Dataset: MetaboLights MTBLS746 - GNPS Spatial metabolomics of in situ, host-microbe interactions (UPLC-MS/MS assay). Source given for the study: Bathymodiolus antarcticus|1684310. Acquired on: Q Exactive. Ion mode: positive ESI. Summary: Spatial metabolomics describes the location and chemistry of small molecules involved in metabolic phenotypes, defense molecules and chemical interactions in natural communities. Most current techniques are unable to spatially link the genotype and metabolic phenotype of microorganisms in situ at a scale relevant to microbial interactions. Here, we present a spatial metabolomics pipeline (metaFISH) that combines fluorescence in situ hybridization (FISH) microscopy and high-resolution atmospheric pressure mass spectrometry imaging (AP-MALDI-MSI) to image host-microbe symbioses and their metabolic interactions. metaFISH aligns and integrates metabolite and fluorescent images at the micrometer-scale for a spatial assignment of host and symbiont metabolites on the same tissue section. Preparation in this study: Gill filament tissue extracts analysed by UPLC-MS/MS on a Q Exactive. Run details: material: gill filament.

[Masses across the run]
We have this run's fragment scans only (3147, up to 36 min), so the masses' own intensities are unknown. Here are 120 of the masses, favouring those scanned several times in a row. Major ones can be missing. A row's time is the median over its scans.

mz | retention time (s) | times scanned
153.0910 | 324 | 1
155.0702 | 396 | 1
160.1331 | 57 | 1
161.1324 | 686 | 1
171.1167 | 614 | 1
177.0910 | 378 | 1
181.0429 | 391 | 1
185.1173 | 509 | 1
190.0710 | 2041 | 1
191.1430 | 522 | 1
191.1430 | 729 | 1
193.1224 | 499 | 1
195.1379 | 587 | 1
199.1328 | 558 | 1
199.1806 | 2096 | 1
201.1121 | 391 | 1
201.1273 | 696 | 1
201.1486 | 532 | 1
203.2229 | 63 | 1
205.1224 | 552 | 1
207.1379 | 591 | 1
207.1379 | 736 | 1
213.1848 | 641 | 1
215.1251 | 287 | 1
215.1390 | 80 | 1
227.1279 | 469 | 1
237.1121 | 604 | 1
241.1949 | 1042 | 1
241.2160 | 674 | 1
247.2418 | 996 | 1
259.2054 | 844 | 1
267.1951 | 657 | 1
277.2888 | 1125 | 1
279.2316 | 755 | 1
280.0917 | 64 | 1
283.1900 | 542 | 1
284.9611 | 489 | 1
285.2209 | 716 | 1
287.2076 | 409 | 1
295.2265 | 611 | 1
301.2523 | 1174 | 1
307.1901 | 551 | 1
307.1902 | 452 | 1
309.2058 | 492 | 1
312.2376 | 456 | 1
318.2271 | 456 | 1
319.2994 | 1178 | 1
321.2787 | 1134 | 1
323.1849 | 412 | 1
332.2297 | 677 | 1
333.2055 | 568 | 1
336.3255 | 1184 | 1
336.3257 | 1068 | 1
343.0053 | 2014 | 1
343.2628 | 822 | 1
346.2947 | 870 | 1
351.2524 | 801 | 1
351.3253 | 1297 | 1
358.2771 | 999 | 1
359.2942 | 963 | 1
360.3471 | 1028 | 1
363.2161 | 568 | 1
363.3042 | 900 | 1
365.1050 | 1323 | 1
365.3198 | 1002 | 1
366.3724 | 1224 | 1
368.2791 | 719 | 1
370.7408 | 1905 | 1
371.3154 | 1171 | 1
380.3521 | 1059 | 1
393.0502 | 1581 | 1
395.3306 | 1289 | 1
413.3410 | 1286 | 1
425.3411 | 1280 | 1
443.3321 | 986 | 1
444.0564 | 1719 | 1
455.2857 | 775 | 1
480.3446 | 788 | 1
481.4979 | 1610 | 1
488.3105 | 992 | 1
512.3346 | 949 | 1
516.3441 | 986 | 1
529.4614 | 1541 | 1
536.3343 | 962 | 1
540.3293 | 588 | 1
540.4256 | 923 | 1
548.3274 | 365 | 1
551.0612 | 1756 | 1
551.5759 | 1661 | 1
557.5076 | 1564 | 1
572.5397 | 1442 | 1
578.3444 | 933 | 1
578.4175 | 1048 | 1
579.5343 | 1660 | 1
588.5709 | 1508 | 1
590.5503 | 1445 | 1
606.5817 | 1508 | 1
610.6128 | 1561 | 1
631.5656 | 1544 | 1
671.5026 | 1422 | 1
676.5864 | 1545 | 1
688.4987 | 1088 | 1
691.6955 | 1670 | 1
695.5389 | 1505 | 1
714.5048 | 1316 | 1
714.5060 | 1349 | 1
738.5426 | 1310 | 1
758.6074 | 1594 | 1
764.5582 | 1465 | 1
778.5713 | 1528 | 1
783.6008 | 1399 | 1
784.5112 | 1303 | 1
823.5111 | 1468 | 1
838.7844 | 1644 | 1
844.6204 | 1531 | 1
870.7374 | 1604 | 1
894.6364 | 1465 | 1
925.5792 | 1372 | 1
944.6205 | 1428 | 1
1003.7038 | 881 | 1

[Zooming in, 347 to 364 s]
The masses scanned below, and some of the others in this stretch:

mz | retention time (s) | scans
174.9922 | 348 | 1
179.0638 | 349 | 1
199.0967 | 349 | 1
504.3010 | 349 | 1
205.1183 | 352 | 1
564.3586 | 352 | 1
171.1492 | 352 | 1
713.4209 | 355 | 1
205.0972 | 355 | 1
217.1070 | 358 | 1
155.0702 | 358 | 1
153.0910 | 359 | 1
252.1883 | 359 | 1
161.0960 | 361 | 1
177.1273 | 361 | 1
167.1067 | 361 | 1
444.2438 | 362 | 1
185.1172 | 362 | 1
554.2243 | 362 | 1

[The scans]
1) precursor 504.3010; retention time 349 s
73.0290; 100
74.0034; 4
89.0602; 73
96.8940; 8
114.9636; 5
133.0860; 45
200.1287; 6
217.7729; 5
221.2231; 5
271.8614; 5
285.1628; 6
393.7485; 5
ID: Ion C21H46NO12+, likely [M+NH4]+ of C21H42O12; structure open. Class: Carboxylic acids and derivatives.
Peak assignments: m/z 73.0290 C3H5O2+; m/z 89.0602 C4H9O2+; m/z 133.0860 C6H13O3+; m/z 200.1287 C10H18NO3+

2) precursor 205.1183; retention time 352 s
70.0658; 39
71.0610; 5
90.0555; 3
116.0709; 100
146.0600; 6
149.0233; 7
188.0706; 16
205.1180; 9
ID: Composition C8H17N2O4+; not identified further.
Peak assignments: m/z 70.0658 C4H8N+; m/z 71.0610 C3H7N2+; m/z 116.0709 C5H10NO2+ (C3H7NO2 lost); m/z 205.1180 precursor

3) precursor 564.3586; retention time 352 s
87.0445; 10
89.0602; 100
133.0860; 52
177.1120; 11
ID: [M+NH4]+ of C24H50O13: dodecaethylene glycol, OCCOCCOCCOCCOCCOCCOCCOCCOCCOCCOCCOCCO. Class: Organooxygen compounds.
Chance of each structure for C24H50O13 [M+NH4]+: dodecaethylene glycol, OCCOCCOCCOCCOCCOCCOCCOCCOCCOCCOCCOCCO (0.96); something else (0.04)
Peak assignments: m/z 87.0445 C4H7O2+; m/z 89.0602 C4H9O2+ (*CCOCCO); m/z 133.0860 C6H13O3+ (*CCOCCOCCO); m/z 177.1120 C8H17O4+ (*CCOCCOCCOCCO)

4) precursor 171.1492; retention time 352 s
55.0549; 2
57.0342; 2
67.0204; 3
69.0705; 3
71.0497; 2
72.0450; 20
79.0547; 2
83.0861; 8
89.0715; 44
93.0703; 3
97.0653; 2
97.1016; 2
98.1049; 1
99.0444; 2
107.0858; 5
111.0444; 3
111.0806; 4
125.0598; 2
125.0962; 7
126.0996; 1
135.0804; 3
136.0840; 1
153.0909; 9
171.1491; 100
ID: [M+H]+ of C9H18N2O; a weak lead is 3-Cyclohexyl-1,1-dimethylurea, CN(C)C(=O)NC1CCCCC1 or something close to it.
Chance of each structure for C9H18N2O [M+H]+: 3-Cyclohexyl-1,1-dimethylurea, CN(C)C(=O)NC1CCCCC1 (0.31); something else (0.69)
Peak assignments: m/z 55.0549 C4H7+; m/z 57.0342 C3H5O+; m/z 69.0705 C5H9+; m/z 71.0497 C4H7O+; m/z 72.0450 C3H6NO+ (C6H13N lost); m/z 83.0861 C6H11+ (C3H8N2O lost); m/z 89.0715 C3H9N2O+ (C6H10 lost); m/z 93.0703 C7H9+; m/z 97.0653 C6H9O+ (C3H10N2 lost); m/z 107.0858 C8H11+; m/z 111.0806 C7H11O+ (C2H8N2 lost); m/z 125.0962 C8H13O+ (CH6N2 lost); m/z 171.1491 precursor

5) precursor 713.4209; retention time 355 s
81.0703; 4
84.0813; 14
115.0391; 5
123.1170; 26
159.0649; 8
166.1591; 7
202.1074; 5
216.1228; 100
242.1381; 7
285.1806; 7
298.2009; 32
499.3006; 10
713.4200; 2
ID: Ion formula probably C36H61N2O12+.
Peak assignments: m/z 81.0703 C6H9+; m/z 84.0813 C5H10N+; m/z 115.0391 C5H7O3+; m/z 123.1170 C9H15+; m/z 159.0649 C7H11O4+; m/z 166.1591 C11H20N+; m/z 202.1074 C9H16NO4+; m/z 216.1228 C10H18NO4+; m/z 713.4200 precursor

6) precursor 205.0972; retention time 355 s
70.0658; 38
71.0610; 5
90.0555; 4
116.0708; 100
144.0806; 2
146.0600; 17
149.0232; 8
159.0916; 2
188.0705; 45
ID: [M+H]+ of C11H12N2O2; a weak lead is Tryptophan, NC(Cc1c[nH]c2ccccc12)C(=O)O or something close to it.
Chance of each structure for C11H12N2O2 [M+H]+: Tryptophan, NC(Cc1c[nH]c2ccccc12)C(=O)O (0.26); 2-(1H-indol-3-ylmethylamino)acetic acid, O=C(O)CNCc1c[nH]c2ccccc12 (0.04); something else (0.70)
Peak assignments: m/z 70.0658 C4H8N+; m/z 71.0610 C3H7N2+; m/z 116.0708 C5H10NO2+ (C6H3N lost); m/z 146.0600 C9H8NO+ (C2H5NO lost); m/z 188.0705 C11H10NO2+ (NH3 lost)

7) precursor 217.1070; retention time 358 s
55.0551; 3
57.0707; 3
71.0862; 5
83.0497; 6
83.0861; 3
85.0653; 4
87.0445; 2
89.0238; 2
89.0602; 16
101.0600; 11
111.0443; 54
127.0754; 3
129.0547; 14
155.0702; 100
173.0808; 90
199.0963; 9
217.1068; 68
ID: Composition C10H17O5+; not identified further.
Peak assignments: m/z 71.0862 C5H11+; m/z 83.0497 C5H7O+; m/z 89.0602 C4H9O2+; m/z 101.0600 C5H9O2+; m/z 111.0443 C6H7O2+; m/z 129.0547 C6H9O3+ (C4H8O2 lost); m/z 155.0702 C8H11O3+ (C2H6O2 lost); m/z 173.0808 C8H13O4+ (C2H4O lost); m/z 199.0963 C10H15O4+ (H2O lost); m/z 217.1068 precursor

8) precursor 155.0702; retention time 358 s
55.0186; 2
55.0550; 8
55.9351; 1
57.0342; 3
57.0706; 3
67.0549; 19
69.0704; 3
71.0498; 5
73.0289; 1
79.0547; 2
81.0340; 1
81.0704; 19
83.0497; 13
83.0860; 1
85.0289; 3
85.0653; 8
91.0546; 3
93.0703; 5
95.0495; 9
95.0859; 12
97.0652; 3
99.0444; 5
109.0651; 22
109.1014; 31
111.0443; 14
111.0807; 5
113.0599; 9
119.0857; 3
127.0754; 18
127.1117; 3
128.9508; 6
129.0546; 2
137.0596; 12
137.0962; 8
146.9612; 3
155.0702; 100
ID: Composition C8H11O3+; not identified further. May be an in-source fragment.
Peak assignments: m/z 55.0186 C3H3O+; m/z 55.0550 C4H7+; m/z 57.0342 C3H5O+ (C5H6O2 lost); m/z 57.0706 C4H9+ (C4H2O3 lost); m/z 67.0549 C5H7+ (C3H4O3 lost); m/z 69.0704 C5H9+ (C3H2O3 lost); m/z 71.0498 C4H7O+ (C4H4O2 lost); m/z 73.0289 C3H5O2+ (C5H6O lost); m/z 79.0547 C6H7+ (C2H4O3 lost); m/z 81.0340 C5H5O+ (C3H6O2 lost); m/z 81.0704 C6H9+ (C2H2O3 lost); m/z 83.0497 C5H7O+ (C3H4O2 lost); m/z 85.0289 C4H5O2+ (C4H6O lost); m/z 85.0653 C5H9O+ (C3H2O2 lost); m/z 91.0546 C7H7+ (CH2O2 + H2O lost); m/z 93.0703 C7H9+ (CH2O3 lost); m/z 95.0495 C6H7O+ (C2H4O2 lost); m/z 97.0652 C6H9O+ (C2H2O2 lost); m/z 99.0444 C5H7O2+ (C3H4O lost); m/z 109.0651 C7H9O+ (CH2O2 lost); m/z 111.0443 C6H7O2+ (C2H4O lost); m/z 111.0807 C7H11O+ (CO2 lost); m/z 113.0599 C6H9O2+ (C2H2O lost); m/z 127.0754 C7H11O2+ (CO lost); m/z 129.0546 C6H9O3+ (C2H2 lost); m/z 137.0596 C8H9O2+ (H2O lost); m/z 155.0702 precursor

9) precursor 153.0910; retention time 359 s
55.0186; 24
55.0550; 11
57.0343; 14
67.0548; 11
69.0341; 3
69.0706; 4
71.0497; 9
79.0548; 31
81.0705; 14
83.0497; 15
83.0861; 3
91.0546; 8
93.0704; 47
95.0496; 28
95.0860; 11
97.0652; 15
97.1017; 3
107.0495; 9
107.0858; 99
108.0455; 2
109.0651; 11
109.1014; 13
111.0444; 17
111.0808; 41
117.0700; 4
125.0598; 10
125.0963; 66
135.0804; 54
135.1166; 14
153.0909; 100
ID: Ion C9H13O2+, likely [M+H]+ of C9H12O2; structure open.
Peak assignments: m/z 55.0186 C3H3O+ (C6H10O lost); m/z 55.0550 C4H7+ (C5H6O2 lost); m/z 57.0343 C3H5O+ (C6H8O lost); m/z 67.0548 C5H7+ (C4H6O2 lost); m/z 69.0706 C5H9+ (C4H4O2 lost); m/z 71.0497 C4H7O+ (C5H6O lost); m/z 79.0548 C6H7+ (C3H6O2 lost); m/z 81.0705 C6H9+ (C3H4O2 lost); m/z 83.0497 C5H7O+ (C4H6O lost); m/z 91.0546 C7H7+ (C2H6O2 lost); m/z 93.0704 C7H9+ (C2H4O2 lost); m/z 95.0496 C6H7O+ (C3H6O lost); m/z 95.0860 C7H11+ (C2H2O2 lost); m/z 97.0652 C6H9O+ (C3H4O lost); m/z 107.0495 C7H7O+ (C2H6O lost); m/z 107.0858 C8H11+ (CH2O2 lost); m/z 109.0651 C7H9O+ (C2H4O lost); m/z 109.1014 C8H13+ (CO2 lost); m/z 111.0444 C6H7O2+ (C3H6 lost); m/z 111.0808 C7H11O+ (C2H2O lost); m/z 117.0700 C9H9+ (2 H2O lost); m/z 125.0598 C7H9O2+ (C2H4 lost); m/z 125.0963 C8H13O+ (CO lost); m/z 135.0804 C9H11O+ (H2O lost); m/z 153.0909 precursor

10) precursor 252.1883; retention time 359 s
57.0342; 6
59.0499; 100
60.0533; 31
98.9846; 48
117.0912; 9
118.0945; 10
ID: Ion C12H27O5+, likely [M+H]+ of C12H26O5; structure open. The selected precursor is its M+1 isotope peak.

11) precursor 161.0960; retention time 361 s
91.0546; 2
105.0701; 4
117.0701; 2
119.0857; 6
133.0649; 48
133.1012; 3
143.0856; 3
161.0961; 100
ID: Composition C11H13O+; not identified further.
Peak assignments: m/z 91.0546 C7H7+ (C4H6O lost); m/z 105.0701 C8H9+ (C3H4O lost); m/z 117.0701 C9H9+ (C2H4O lost); m/z 119.0857 C9H11+ (C2H2O lost); m/z 133.0649 C9H9O+ (C2H4 lost); m/z 133.1012 C10H13+ (CO lost); m/z 143.0856 C11H11+ (H2O lost); m/z 161.0961 precursor

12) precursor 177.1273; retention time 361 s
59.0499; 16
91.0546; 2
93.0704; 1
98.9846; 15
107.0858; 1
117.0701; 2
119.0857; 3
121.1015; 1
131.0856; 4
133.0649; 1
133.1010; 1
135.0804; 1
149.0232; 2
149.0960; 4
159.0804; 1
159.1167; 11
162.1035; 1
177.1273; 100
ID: Composition C12H17O+; not identified further.
Peak assignments: m/z 59.0499 C3H7O+; m/z 91.0546 C7H7+ (C5H10O lost); m/z 107.0858 C8H11+ (C4H6O lost); m/z 117.0701 C9H9+ (C3H8O lost); m/z 119.0857 C9H11+ (C3H6O lost); m/z 131.0856 C10H11+ (C2H6O lost); m/z 135.0804 C9H11O+ (C3H6 lost); m/z 149.0960 C10H13O+ (C2H4 lost); m/z 159.1167 C12H15+ (H2O lost); m/z 177.1273 precursor

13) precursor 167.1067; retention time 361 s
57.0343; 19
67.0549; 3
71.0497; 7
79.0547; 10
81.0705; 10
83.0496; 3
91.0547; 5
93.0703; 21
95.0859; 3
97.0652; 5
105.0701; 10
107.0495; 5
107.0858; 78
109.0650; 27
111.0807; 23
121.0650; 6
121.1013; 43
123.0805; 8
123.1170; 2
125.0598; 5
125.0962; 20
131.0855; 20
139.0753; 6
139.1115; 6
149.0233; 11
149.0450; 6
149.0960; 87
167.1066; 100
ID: Composition C10H15O2+; not identified further.
Peak assignments: m/z 57.0343 C3H5O+; m/z 67.0549 C5H7+; m/z 71.0497 C4H7O+ (C6H8O lost); m/z 79.0547 C6H7+ (C4H8O2 lost); m/z 81.0705 C6H9+ (C4H6O2 lost); m/z 91.0547 C7H7+ (C3H8O2 lost); m/z 93.0703 C7H9+ (C3H6O2 lost); m/z 97.0652 C6H9O+ (C4H6O lost); m/z 105.0701 C8H9+ (C2H6O2 lost); m/z 107.0495 C7H7O+ (C3H8O lost); m/z 107.0858 C8H11+ (C2H4O2 lost); m/z 109.0650 C7H9O+ (C3H6O lost); m/z 111.0807 C7H11O+ (C3H4O lost); m/z 121.0650 C8H9O+ (C2H6O lost); m/z 123.0805 C8H11O+ (C2H4O lost); m/z 125.0598 C7H9O2+ (C3H6 lost); m/z 125.0962 C8H13O+ (C2H2O lost); m/z 131.0855 C10H11+ (2 H2O lost); m/z 139.0753 C8H11O2+ (C2H4 lost); m/z 139.1115 C9H15O+ (CO lost); m/z 149.0960 C10H13O+ (H2O lost); m/z 167.1066 precursor

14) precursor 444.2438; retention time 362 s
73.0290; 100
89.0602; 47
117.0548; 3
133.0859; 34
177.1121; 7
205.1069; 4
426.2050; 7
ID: Ion C18H38NO11+, likely [M+NH4]+ of C18H34O11; structure open. Class: Carboxylic acids and derivatives.
Chance of each structure for C18H34O11 [M+NH4]+: O=C(O)CCOCCOCCOCCOCCOCCOCCOCCC(=O)O (0.15); O=COCCOCCOCCOCCOCCOCCOCCOCCOC=O (in silico) (0.14); something else (0.71)
Peak assignments: m/z 73.0290 C3H5O2+; m/z 89.0602 C4H9O2+; m/z 133.0859 C6H13O3+; m/z 177.1121 C8H17O4+

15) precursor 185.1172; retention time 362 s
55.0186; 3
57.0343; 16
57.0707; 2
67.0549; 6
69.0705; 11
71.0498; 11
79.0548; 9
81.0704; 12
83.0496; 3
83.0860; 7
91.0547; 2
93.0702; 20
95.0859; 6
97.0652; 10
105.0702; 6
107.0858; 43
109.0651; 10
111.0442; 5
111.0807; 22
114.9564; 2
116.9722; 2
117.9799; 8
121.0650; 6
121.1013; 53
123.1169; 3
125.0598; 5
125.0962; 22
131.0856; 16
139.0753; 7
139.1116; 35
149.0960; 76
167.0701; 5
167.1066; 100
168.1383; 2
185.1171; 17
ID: Composition C10H17O3+; not identified further.
Peak assignments: m/z 57.0343 C3H5O+; m/z 67.0549 C5H7+; m/z 69.0705 C5H9+; m/z 71.0498 C4H7O+; m/z 79.0548 C6H7+; m/z 81.0704 C6H9+; m/z 83.0860 C6H11+; m/z 93.0702 C7H9+ (C3H8O3 lost); m/z 95.0859 C7H11+ (C3H6O3 lost); m/z 97.0652 C6H9O+ (C4H8O2 lost); m/z 105.0702 C8H9+; m/z 107.0858 C8H11+ (C2H6O3 lost); m/z 109.0651 C7H9O+ (C3H8O2 lost); m/z 111.0442 C6H7O2+ (C4H10O lost); m/z 111.0807 C7H11O+ (C3H6O2 lost); m/z 121.0650 C8H9O+; m/z 125.0598 C7H9O2+ (C3H8O lost); m/z 125.0962 C8H13O+ (C2H4O2 lost); m/z 131.0856 C10H11+ (3 H2O lost); m/z 139.0753 C8H11O2+ (C2H6O lost); m/z 139.1116 C9H15O+ (CH2O2 lost); m/z 149.0960 C10H13O+ (2 H2O lost); m/z 167.1066 C10H15O2+ (H2O lost); m/z 185.1171 precursor

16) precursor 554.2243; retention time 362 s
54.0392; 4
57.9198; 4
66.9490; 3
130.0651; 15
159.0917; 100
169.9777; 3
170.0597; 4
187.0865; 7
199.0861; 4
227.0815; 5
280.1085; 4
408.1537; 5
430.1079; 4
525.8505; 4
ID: Ion C27H32N5O8+, likely [M+H]+ of C27H31N5O8; structure open.
Peak assignments: m/z 130.0651 C9H8N+; m/z 159.0917 C10H11N2+; m/z 187.0865 C11H11N2O+; m/z 227.0815 C13H11N2O2+; m/z 280.1085 C16H14N3O2+

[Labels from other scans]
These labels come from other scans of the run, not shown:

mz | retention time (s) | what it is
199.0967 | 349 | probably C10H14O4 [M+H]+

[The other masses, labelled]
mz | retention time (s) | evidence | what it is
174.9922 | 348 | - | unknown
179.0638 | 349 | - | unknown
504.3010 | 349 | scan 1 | probably C21H42O12 [M+NH4]+, in a PEG-type series, so probably a contaminant
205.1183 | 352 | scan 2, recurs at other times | C8H17N2O4+ (perhaps background, or a peak's tail)
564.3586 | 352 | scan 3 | dodecaethylene glycol, C24H50O13 [M+NH4]+, usually a lab contaminant
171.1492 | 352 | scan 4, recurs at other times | tentatively 3-Cyclohexyl-1,1-dimethylurea or an isomer, C9H18N2O [M+H]+ (perhaps background, or a peak's tail)
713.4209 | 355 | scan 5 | tentatively C36H61N2O12+
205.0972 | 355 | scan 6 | tentatively Tryptophan or an isomer, C11H12N2O2 [M+H]+
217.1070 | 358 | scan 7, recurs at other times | C10H17O5+ (perhaps background, or a peak's tail)
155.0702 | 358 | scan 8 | C8H11O3+
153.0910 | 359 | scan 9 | probably C9H12O2 [M+H]+
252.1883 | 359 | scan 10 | perhaps an isotope peak of C12H27O5+
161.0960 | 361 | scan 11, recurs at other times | C11H13O+ (perhaps background, or a peak's tail)
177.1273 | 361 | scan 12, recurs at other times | C12H17O+ (perhaps background, or a peak's tail)
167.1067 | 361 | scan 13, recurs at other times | C10H15O2+ (perhaps background, or a peak's tail)
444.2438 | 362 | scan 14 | probably C18H34O11 [M+NH4]+, in a PEG-type series, so probably a contaminant
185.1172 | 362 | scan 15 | C10H17O3+
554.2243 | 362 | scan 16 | probably C27H31N5O8 [M+H]+